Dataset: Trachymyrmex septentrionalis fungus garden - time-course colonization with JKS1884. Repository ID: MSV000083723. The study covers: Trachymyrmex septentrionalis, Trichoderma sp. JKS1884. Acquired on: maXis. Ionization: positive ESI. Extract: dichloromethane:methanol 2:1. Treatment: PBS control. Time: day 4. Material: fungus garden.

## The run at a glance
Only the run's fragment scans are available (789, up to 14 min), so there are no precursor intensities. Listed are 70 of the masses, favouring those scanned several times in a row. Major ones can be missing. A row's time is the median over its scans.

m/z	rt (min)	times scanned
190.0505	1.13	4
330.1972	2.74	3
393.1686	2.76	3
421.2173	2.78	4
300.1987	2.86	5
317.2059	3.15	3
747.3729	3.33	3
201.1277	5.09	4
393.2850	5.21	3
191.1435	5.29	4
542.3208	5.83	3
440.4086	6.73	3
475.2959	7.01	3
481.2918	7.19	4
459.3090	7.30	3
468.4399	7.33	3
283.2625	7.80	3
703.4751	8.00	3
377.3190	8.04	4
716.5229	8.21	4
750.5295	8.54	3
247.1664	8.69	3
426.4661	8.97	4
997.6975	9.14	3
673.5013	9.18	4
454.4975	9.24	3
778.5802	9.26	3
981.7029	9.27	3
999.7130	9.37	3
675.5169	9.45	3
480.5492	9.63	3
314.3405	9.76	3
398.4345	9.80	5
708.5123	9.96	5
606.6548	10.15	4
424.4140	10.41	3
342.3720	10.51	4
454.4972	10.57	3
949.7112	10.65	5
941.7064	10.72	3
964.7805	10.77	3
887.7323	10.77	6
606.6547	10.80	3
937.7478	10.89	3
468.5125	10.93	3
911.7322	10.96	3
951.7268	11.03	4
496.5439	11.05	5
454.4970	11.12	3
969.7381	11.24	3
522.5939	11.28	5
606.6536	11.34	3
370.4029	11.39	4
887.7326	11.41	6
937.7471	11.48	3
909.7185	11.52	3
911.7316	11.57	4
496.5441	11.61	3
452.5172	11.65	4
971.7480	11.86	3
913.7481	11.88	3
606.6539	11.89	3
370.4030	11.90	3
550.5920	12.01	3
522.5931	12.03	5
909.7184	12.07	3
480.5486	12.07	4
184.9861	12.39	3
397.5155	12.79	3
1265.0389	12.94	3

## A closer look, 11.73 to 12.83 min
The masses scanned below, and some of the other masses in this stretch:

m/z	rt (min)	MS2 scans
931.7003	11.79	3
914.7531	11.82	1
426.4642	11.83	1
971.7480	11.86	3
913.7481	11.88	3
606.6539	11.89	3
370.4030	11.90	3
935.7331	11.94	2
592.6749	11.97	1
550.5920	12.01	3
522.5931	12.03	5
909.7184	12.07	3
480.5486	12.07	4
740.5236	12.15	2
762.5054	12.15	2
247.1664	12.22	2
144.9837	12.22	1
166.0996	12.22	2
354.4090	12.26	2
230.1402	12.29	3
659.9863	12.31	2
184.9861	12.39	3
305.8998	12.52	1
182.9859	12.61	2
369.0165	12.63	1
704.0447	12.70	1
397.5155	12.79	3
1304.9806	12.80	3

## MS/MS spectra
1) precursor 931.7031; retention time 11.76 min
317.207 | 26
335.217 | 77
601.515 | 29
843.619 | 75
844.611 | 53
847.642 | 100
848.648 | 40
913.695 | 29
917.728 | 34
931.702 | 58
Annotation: Neutral losses: H2O to 913.695. No formula scored well. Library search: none.

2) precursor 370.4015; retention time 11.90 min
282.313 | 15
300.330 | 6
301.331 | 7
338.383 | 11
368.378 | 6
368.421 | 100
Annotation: Tentative composition C24H52NO+. This scan alone may not settle the call. Much of the strong signal is not assigned to this ion.

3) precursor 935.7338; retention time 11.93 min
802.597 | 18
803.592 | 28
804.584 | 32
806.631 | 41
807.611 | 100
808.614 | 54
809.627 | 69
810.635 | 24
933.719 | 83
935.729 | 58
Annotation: Tentative composition C57H100NaO8+. This spectrum alone may not be enough to confirm it.

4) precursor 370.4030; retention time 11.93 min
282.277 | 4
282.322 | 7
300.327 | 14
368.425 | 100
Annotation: Tentative composition C24H52NO+. Much of the strong signal is not assigned to this ion.

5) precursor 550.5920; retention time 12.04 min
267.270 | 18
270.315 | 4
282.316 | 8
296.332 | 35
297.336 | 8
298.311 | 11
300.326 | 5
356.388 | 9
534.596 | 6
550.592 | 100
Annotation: Candidate ion formulas, none certain: C37H76NO+, score 0.68. Top candidate: [M+H]+ of C37H75NO. Assuming C37H76NO+: peaks explained: 300.326 C19H42NO+, 298.311 C19H40NO+, 296.332 C20H42N+, 282.316 C19H40N+, 270.315 C18H40N+, 267.270 C18H35O+. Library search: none.

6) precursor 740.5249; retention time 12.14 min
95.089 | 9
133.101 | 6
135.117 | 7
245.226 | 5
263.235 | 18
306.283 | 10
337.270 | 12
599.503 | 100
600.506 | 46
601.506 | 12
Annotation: phosphatidylethanolamine; PE 36:4; C41H74NO8P; [M+H]+.
Assigned peaks: 133.101 = C10H13+ | 135.117 = C10H15+ | 599.503 = C39H67O4+

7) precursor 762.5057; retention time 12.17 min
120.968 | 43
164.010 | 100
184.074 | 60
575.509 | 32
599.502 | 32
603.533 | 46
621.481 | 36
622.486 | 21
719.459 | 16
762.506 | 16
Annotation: Comes out with scan 6, and the two masses fit one molecule, C41H74NO8P, as [M+H]+ there and [M+Na]+ here. The ion is then C41H74NNaO8P+.
Assigned peaks: 120.968 = C2H2O4P+ | 164.010 = C2H8NNaO4P+ | 762.506 = precursor

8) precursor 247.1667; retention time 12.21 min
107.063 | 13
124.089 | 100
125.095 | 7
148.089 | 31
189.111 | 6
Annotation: Tentative composition C12H19N6+. Another ion of the same compound would help confirm this. Much of the strong signal is not assigned to this ion.

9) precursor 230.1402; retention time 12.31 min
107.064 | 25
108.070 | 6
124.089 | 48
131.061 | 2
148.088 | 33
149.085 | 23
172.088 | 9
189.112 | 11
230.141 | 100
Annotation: Tentative composition C12H16N5+. This spectrum alone may not be enough to confirm it.
Assigned peaks: 124.089 = C6H10N3+ | 131.061 = C8H7N2+ | 148.088 = C8H10N3+ | 172.088 = C10H10N3+ | 230.141 = precursor

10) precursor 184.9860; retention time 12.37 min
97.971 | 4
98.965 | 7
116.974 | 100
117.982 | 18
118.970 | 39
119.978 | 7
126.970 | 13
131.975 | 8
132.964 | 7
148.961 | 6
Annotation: Reads as inorganic or metal-containing ion.

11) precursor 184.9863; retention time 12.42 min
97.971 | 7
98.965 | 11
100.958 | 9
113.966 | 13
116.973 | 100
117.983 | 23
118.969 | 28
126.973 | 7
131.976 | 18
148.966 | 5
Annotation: Reads as inorganic or metal-containing ion.

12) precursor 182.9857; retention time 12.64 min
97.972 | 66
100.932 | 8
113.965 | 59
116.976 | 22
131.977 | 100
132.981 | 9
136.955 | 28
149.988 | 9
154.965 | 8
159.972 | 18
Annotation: Reads as inorganic or metal-containing ion.

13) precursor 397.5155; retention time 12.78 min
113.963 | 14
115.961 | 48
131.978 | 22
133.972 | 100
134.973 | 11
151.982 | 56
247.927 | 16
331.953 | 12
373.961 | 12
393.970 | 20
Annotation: Reads as inorganic or metal-containing ion.

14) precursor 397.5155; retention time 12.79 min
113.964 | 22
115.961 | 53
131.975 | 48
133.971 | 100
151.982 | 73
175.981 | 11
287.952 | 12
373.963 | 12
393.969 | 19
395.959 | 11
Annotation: Reads as inorganic or metal-containing ion.

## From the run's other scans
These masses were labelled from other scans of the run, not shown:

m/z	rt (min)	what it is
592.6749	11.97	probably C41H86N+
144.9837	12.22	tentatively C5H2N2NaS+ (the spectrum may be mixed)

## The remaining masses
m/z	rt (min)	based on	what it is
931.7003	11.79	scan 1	unknown
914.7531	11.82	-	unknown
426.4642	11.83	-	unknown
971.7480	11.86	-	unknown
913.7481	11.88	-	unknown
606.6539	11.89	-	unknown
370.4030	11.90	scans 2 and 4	tentatively C24H52NO+ (the spectrum may be mixed)
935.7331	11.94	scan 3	tentatively C57H100NaO8+
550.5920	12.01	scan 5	unknown
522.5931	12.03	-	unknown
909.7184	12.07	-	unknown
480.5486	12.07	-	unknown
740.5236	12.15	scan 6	PE 36:4, C41H74NO8P [M+H]+
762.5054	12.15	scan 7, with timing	probably [M+Na]+ of the molecule that gives 740.5236 (PE 36:4)
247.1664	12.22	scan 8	tentatively C12H19N6+ (the spectrum may be mixed)
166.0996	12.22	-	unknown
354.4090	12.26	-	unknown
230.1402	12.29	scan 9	tentatively C12H16N5+
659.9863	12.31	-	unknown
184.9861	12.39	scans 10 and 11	probably an inorganic or metal-containing ion
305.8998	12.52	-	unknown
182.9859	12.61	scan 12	probably an inorganic or metal-containing ion
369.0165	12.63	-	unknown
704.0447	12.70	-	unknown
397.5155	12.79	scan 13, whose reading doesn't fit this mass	unknown
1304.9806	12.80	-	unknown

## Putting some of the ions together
- At 12.15 min, 2 masses probably come from one molecule, PE 36:4 (C41H74NO8P): 740.5236 [M+H]+ and 762.5054 [M+Na]+.